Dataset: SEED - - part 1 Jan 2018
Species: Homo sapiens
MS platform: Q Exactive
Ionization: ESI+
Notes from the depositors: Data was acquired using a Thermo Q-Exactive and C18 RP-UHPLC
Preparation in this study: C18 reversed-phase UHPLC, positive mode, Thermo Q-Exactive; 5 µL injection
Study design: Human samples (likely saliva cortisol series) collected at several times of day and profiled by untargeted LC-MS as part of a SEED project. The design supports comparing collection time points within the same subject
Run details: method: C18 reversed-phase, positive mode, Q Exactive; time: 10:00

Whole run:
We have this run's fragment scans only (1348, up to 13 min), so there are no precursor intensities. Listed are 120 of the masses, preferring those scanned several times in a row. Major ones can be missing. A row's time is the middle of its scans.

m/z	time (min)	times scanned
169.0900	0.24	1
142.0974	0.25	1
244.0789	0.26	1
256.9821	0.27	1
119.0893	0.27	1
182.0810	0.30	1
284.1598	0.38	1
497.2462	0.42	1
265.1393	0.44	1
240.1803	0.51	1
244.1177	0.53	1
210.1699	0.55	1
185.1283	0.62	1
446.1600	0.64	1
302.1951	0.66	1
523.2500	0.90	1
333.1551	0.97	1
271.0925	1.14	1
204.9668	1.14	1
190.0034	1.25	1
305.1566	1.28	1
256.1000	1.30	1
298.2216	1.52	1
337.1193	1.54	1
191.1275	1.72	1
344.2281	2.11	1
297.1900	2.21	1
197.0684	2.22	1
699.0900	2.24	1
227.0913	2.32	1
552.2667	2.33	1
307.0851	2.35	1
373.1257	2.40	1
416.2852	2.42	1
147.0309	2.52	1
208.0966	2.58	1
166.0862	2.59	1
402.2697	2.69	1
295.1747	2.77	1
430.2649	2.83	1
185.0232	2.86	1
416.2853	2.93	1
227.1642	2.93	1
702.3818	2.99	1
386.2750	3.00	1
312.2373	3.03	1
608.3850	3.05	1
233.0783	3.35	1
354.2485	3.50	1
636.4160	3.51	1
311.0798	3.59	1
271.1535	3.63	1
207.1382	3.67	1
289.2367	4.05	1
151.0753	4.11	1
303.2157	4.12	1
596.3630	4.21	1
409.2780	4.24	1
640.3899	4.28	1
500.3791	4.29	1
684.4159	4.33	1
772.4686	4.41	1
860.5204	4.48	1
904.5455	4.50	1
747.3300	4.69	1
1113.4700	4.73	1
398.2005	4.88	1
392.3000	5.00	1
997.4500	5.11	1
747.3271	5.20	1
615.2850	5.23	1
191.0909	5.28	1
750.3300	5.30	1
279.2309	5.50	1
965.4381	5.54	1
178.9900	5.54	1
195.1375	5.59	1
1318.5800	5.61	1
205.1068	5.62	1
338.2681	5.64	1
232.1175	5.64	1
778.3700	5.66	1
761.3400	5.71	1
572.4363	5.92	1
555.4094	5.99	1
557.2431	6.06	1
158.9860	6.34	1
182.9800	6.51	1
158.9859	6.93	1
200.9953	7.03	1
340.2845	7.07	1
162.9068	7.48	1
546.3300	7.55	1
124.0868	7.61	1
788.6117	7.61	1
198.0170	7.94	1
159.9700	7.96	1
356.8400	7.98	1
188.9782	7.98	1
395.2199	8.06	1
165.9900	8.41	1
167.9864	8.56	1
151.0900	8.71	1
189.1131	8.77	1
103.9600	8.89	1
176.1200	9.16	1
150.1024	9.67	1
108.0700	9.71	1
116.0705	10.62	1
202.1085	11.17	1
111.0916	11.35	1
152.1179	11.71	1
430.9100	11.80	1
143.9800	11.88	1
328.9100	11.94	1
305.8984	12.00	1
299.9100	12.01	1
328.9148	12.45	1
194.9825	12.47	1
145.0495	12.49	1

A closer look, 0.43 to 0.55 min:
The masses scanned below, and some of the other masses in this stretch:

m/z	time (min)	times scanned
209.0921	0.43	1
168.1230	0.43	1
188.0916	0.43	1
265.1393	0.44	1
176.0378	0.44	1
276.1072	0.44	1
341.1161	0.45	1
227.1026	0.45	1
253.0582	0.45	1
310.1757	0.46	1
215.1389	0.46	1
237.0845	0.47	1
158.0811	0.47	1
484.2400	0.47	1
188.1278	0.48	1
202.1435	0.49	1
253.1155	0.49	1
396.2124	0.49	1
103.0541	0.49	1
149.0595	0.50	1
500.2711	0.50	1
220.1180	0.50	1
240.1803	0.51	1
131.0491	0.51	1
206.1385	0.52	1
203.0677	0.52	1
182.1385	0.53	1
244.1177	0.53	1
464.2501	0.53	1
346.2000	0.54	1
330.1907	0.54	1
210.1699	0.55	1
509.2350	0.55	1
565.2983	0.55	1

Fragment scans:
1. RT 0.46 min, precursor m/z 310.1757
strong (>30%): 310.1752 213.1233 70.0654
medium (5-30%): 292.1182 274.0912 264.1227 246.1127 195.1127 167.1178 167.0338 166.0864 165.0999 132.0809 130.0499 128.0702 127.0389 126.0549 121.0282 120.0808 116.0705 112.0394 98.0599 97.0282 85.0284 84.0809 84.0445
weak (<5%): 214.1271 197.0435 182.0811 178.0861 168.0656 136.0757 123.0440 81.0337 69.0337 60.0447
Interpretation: [M+H]+ of C15H23N3O4; probably Pro-Pro-Pro, O=C(O)C1CCCN1C(=O)C1CCCN1C(=O)C1CCCN1 or a near isomer. (p = 0.74). Likely class: Polypeptides.
Peak formulas, by exact mass: m/z 69.0337 C4H5O+ | m/z 70.0654 C4H8N+ | m/z 81.0337 C5H5O+ | m/z 84.0445 C4H6NO+ | m/z 84.0809 C5H10N+ | m/z 85.0284 C4H5O2+ | m/z 97.0282 C5H5O2+ | m/z 98.0599 C5H8NO+ | m/z 112.0394 C5H6NO2+ | m/z 116.0705 C5H10NO2+ | m/z 120.0808 C8H10N+ | m/z 121.0282 C7H5O2+ | m/z 126.0549 C6H8NO2+ | m/z 127.0389 C6H7O3+ | m/z 128.0702 C6H10NO2+ | m/z 130.0499 C5H8NO3+ | m/z 132.0809 C9H10N+ | m/z 166.0864 C9H12NO2+ | m/z 167.0338 C8H7O4+ | m/z 167.1178 C9H15N2O+ | m/z 178.0861 C10H12NO2+ | m/z 182.0811 C9H12NO3+ | m/z 195.1127 C10H15N2O2+ | m/z 213.1233 C10H17N2O3+ loss of C5H7NO | m/z 246.1127 C14H16NO3+ | m/z 264.1227 C14H18NO4+ loss of CH6N2 | m/z 310.1752 C15H24N3O4+ precursor

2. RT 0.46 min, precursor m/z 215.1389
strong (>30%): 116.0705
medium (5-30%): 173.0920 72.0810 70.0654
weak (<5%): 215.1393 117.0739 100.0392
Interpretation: [M+H]+, C10H18N2O3, N1(C(=O)C(N)C(C)C)CCCC1C(=O)O, Valylproline [level 2].
Peak formulas, by exact mass: m/z 70.0654 C4H8N+ pyrrolinium (proline/pyrrolidine immonium) | m/z 72.0810 C4H10N+ valine immonium | m/z 116.0705 C5H10NO2+ loss of C5H9NO | m/z 215.1393 C10H19N2O3+ precursor

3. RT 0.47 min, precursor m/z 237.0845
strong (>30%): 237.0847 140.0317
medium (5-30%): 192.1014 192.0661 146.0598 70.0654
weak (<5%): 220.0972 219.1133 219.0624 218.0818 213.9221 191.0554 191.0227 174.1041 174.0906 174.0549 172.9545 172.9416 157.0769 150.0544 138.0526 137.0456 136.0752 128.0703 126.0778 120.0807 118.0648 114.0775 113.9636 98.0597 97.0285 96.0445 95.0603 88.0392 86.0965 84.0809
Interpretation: Tentative composition C9H14N2NaO4+. (p = 0.62).
Peak formulas, by exact mass: m/z 70.0654 C4H8N+ | m/z 140.0317 C4H7NNaO3+ loss of C5H7NO | m/z 146.0598 C9H8NO+ | m/z 237.0847 C9H14N2NaO4+ precursor

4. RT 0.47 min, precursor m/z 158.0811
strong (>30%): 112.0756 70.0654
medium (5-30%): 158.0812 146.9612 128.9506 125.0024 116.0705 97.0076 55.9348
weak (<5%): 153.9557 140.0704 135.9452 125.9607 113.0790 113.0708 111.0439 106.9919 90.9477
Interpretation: [M+H]+ of C7H11NO3, probably N-acetylproline, CC(=O)N1CCCC1C(=O)O. (p = 0.71).
Peak formulas, by exact mass: m/z 70.0654 C4H8N+ pyrrolinium (proline/pyrrolidine immonium) | m/z 112.0756 C6H10NO+ loss of CH2O2 | m/z 116.0705 C5H10NO2+ loss of C2H2O | m/z 158.0812 C7H12NO3+ precursor
Possible structures for C7H11NO3 [M+H]+ (probability): N-acetylproline, CC(=O)N1CCCC1C(=O)O 0.71 | other 0.29

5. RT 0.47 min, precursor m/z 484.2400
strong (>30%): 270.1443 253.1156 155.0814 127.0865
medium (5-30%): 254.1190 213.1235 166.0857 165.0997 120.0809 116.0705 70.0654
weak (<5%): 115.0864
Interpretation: Formula candidates: C21H34N5O8+, score 0.09. Small ions: 155.0814 C7H11N2O2+, 127.0865 C6H11N2O+, 120.0809 C8H10N+, 116.0705 C5H10NO2+, 70.0654 C4H8N+. Often a marker: 70.0654 (proline immonium); isomers are possible.

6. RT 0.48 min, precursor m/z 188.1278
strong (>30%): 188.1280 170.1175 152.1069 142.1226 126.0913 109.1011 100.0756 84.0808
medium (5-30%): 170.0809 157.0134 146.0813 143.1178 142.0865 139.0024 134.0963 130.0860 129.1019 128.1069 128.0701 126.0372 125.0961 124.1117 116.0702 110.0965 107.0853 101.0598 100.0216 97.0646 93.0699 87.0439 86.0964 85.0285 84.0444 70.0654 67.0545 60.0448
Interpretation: Ion formula C9H18NO3+; adduct and structure open. (p = 0.98).
Peak formulas, by exact mass: m/z 60.0448 C2H6NO+ | m/z 67.0545 C5H7+ | m/z 70.0654 C4H8N+ | m/z 84.0444 C4H6NO+ | m/z 84.0808 C5H10N+ | m/z 85.0285 C4H5O2+ | m/z 86.0964 C5H12N+ | m/z 87.0439 C4H7O2+ | m/z 93.0699 C7H9+ | m/z 97.0646 C6H9O+ loss of C3H9NO2 | m/z 100.0756 C5H10NO+ loss of C4H8O2 | m/z 101.0598 C5H9O2+ loss of C4H9NO | m/z 107.0853 C8H11+ | m/z 109.1011 C8H13+ loss of CH5NO3 | m/z 110.0965 C7H12N+ loss of C2H6O3 | m/z 116.0702 C5H10NO2+ loss of C4H8O | m/z 124.1117 C8H14N+ loss of CH2O2 + H2O | m/z 125.0961 C8H13O+ loss of CH5NO2 | m/z 126.0913 C7H12NO+ loss of C2H6O2 | m/z 128.0701 C6H10NO2+ loss of C3H8O | m/z 128.1069 C7H14NO+ loss of C2H4O2 | m/z 130.0860 C6H12NO2+ loss of C3H6O | m/z 134.0963 C9H12N+ loss of 3 H2O | m/z 142.0865 C7H12NO2+ loss of C2H6O | m/z 142.1226 C8H16NO+ loss of CH2O2 | m/z 146.0813 C6H12NO3+ loss of C3H6 | m/z 152.1069 C9H14NO+ loss of 2 H2O | m/z 170.1175 C9H16NO2+ loss of H2O | m/z 188.1280 C9H18NO3+ precursor

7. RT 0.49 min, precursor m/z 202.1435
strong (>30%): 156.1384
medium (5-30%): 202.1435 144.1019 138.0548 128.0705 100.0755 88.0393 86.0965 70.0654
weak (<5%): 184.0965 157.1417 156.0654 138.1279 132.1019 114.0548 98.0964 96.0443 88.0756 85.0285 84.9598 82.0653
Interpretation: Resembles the [M+H]+ spectrum of a known compound (CC(C)CC(NCC(O)C(O)CO)C(=O)O, m/z 236.1492); the precursor differs by -H2O2. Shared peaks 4, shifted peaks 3. Formula C10H19NO3, [M+H]+. The formula is firmer than the structure.
Peak formulas, by exact mass: m/z 70.0654 C4H8N+ | m/z 86.0965 C5H12N+ | m/z 88.0393 C3H6NO2+ | m/z 98.0964 C6H12N+ | m/z 132.1019 C6H14NO2+ loss of C4H6O | m/z 138.1279 C9H16N+ loss of CH2O2 + H2O | m/z 144.1019 C7H14NO2+ loss of C3H6O | m/z 156.1384 C9H18NO+ loss of CH2O2 | m/z 202.1435 C10H20NO3+ precursor

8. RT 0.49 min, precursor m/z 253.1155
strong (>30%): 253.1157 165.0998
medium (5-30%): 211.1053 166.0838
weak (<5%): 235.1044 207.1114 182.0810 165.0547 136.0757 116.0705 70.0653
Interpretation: [M+Na]+ of C10H18N2O4, probably N,N'-Diacetyl-lysine, CC(=O)NCCCCC(NC(C)=O)C(=O)O. (p = 0.79). Likely class: Carboxylic acids and derivatives.
Peak formulas, by exact mass: m/z 70.0653 C4H8N+ | m/z 116.0705 C5H10NO2+ | m/z 136.0757 C8H10NO+ | m/z 165.0547 C9H9O3+ | m/z 165.0998 C7H14N2NaO+ loss of C3H4O3 | m/z 166.0838 C7H13NNaO2+ loss of C3H5NO2 | m/z 182.0810 C9H12NO3+ | m/z 211.1053 C8H16N2NaO3+ loss of C2H2O | m/z 235.1044 C10H16N2NaO3+ loss of H2O | m/z 253.1157 C10H18N2NaO4+ precursor
Possible structures for C10H18N2O4 [M+Na]+ (probability): N,N'-Diacetyl-lysine, CC(=O)NCCCCC(NC(C)=O)C(=O)O 0.79 | other 0.21

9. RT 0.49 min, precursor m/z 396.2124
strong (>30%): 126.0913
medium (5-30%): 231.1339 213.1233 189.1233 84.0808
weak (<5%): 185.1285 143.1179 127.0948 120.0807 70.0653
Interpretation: Formula candidates: C19H30N3O6+, score 0.68. If right, neutral C19H29N3O6, [M+H]+. If C19H30N3O6+: assigned product ions: 231.1339 C10H19N2O4+, 213.1233 C10H17N2O3+, 189.1233 C8H17N2O3+, 126.0913 C7H12NO+, 84.0808 C5H10N+.

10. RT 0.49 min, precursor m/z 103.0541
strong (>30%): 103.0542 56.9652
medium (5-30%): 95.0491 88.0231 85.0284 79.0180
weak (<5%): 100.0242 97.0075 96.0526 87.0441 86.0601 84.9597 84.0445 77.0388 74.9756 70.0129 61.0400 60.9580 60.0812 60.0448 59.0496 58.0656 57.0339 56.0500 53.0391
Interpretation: Tentative composition C8H7+. This ion alone may not settle the call.

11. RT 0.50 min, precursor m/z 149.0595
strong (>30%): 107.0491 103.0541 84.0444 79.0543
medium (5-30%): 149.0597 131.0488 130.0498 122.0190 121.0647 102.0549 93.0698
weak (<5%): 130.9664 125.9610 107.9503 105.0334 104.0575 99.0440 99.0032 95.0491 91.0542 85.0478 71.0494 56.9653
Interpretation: Likely formula C9H8O2 ([M+H]+, ion C9H9O2+). (p = 0.97).
Peak formulas, by exact mass: m/z 79.0543 C6H7+ loss of C3H2O2 | m/z 93.0698 C7H9+ loss of C2O2 | m/z 103.0541 C8H7+ loss of CH2O2 | m/z 107.0491 C7H7O+ loss of C2H2O | m/z 121.0647 C8H9O+ loss of CO | m/z 131.0488 C9H7O+ loss of H2O | m/z 149.0597 C9H9O2+ precursor

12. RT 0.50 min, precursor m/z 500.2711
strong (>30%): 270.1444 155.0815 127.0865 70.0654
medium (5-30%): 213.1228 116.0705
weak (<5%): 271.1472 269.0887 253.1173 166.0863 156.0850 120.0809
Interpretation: Formula candidates: C22H38N5O8+, score 0.19. Small ions: 155.0815 C7H11N2O2+, 127.0865 C6H11N2O+, 116.0705 C5H10NO2+, 70.0654 C4H8N+. Often a marker: 70.0654 (proline immonium); isomers are possible.

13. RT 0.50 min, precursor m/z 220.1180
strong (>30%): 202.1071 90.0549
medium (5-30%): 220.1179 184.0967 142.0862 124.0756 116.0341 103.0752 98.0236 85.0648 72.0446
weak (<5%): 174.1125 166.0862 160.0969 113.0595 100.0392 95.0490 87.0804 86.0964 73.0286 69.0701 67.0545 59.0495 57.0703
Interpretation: Neutral formula C9H17NO5 ([M+H]+); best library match pantothenic acid, SMILES O=C(O)CCNC(=O)C(O)C(C)(C)CO.
Peak formulas, by exact mass: m/z 57.0703 C4H9+ | m/z 59.0495 C3H7O+ | m/z 67.0545 C5H7+ | m/z 69.0701 C5H9+ | m/z 72.0446 C3H6NO+ | m/z 73.0286 C3H5O2+ | m/z 85.0648 C5H9O+ | m/z 86.0964 C5H12N+ | m/z 87.0804 C5H11O+ | m/z 90.0549 C3H8NO2+ | m/z 95.0490 C6H7O+ | m/z 98.0236 C4H4NO2+ | m/z 100.0392 C4H6NO2+ | m/z 103.0752 C5H11O2+ | m/z 113.0595 C6H9O2+ | m/z 116.0341 C4H6NO3+ | m/z 124.0756 C7H10NO+ | m/z 142.0862 C7H12NO2+ loss of C2H6O3 | m/z 160.0969 C7H14NO3+ loss of C2H4O2 | m/z 166.0862 C9H12NO2+ loss of 3 H2O | m/z 174.1125 C8H16NO3+ loss of CH2O2 | m/z 184.0967 C9H14NO3+ loss of 2 H2O | m/z 202.1071 C9H16NO4+ loss of H2O | m/z 220.1179 C9H18NO5+ precursor

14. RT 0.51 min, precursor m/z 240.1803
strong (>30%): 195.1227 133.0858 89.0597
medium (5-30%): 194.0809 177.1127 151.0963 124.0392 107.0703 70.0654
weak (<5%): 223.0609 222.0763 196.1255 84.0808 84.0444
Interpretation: [M+NH4]+ of C10H22O5, probably 3,6,9,12-Tetraoxatetradecan-1-ol, CCOCCOCCOCCOCCO. (p = 0.72). Likely class: Organooxygen compounds.
Peak formulas, by exact mass: m/z 89.0597 C4H9O2+ | m/z 107.0703 C4H11O3+ | m/z 151.0963 C6H15O4+ loss of C4H11NO | m/z 177.1127 C8H17O4+ | m/z 195.1227 C8H19O5+ loss of C2H7N
Possible structures for C10H22O5 [M+NH4]+ (probability): 3,6,9,12-Tetraoxatetradecan-1-ol, CCOCCOCCOCCOCCO 0.72 | other 0.28

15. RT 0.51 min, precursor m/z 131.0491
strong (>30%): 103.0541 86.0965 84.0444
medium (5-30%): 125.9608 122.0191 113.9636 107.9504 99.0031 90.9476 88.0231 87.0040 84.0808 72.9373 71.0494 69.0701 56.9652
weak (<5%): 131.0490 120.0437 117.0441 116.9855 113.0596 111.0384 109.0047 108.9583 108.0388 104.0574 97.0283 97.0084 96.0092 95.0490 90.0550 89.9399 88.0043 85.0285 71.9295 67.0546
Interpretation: Mass differences fit CO to 103.0541. Small ions: 103.0541 C8H7+, 84.0808 C5H10N+, 69.0701 C5H9+.

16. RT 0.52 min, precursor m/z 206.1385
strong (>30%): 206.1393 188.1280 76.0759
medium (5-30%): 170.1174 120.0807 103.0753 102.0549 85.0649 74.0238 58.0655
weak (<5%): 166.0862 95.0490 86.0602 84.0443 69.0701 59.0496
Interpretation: Putatively Dexpanthenol (C9H19NO4, [M+H]+): CC(C)(CO)C(O)C(=O)NCCCO. Class: Fatty Acyls.
Peak formulas, by exact mass: m/z 58.0655 C3H8N+ | m/z 59.0496 C3H7O+ | m/z 69.0701 C5H9+ | m/z 74.0238 C2H4NO2+ | m/z 76.0759 C3H10NO+ | m/z 84.0443 C4H6NO+ | m/z 85.0649 C5H9O+ | m/z 86.0602 C4H8NO+ | m/z 95.0490 C6H7O+ | m/z 102.0549 C4H8NO2+ | m/z 103.0753 C5H11O2+ | m/z 170.1174 C9H16NO2+ loss of 2 H2O | m/z 188.1280 C9H18NO3+ loss of H2O | m/z 206.1393 C9H20NO4+ precursor

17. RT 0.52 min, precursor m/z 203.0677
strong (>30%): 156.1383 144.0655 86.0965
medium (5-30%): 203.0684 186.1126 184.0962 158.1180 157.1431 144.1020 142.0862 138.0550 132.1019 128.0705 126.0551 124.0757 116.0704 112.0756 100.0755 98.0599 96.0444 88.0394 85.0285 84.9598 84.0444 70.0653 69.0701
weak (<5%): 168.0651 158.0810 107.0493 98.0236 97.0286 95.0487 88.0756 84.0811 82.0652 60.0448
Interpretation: Small ions: 144.0655 C6H10NO3+, 138.0550 C7H8NO2+, 126.0551 C6H8NO2+, 124.0757 C7H10NO+, 116.0704 C5H10NO2+, 112.0756 C6H10NO+, 98.0599 C5H8NO+, 96.0444 C5H6NO+, 88.0394 C3H6NO2+, 86.0965 C5H12N+, 85.0285 C4H5O2+, 84.0444 C4H6NO+, 70.0653 C4H8N+, 69.0701 C5H9+. Often a marker: 86.0965 (leucine or isoleucine immonium); isomers are possible.

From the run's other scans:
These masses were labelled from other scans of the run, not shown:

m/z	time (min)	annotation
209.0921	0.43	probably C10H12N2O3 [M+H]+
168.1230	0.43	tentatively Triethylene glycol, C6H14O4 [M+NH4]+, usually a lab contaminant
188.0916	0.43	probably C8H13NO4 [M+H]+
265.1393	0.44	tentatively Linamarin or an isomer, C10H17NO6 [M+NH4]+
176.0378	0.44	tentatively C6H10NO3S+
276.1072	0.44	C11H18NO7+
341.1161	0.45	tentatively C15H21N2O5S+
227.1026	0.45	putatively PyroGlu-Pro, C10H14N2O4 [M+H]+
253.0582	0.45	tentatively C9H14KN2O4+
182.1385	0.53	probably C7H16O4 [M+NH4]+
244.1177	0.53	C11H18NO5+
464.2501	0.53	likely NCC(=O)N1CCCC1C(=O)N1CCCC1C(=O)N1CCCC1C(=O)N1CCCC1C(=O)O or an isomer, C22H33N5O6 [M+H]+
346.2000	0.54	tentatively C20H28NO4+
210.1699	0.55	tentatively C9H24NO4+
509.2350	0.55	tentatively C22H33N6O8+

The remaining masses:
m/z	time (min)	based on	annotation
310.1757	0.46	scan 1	likely Pro-Pro-Pro or an isomer, C15H23N3O4 [M+H]+
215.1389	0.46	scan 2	putatively Valylproline, C10H18N2O3 [M+H]+
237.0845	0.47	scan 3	tentatively C9H14N2NaO4+
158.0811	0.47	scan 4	likely N-acetylproline, C7H11NO3 [M+H]+
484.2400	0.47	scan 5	unassigned
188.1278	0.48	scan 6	C9H18NO3+
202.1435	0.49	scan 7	probably C10H19NO3 [M+H]+
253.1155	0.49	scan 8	likely N,N'-Diacetyl-lysine, C10H18N2O4 [M+Na]+
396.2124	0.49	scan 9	unassigned
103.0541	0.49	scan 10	tentatively C8H7+
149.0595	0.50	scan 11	probably C9H8O2 [M+H]+
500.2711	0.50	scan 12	unassigned
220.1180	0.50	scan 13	putatively pantothenic acid, C9H17NO5 [M+H]+
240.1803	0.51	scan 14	likely 3,6,9,12-Tetraoxatetradecan-1-ol, C10H22O5 [M+NH4]+, usually a lab contaminant
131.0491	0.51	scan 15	unassigned
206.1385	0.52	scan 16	putatively Dexpanthenol, C9H19NO4 [M+H]+
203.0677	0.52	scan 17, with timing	probably [M+K]+ of the molecule that gives 182.1385 (C7H16O4)
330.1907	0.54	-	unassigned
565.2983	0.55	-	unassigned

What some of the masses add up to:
- At 0.53 min, 2 masses probably come from one molecule, C7H16O4: 182.1385 [M+NH4]+ and 203.0677 [M+K]+.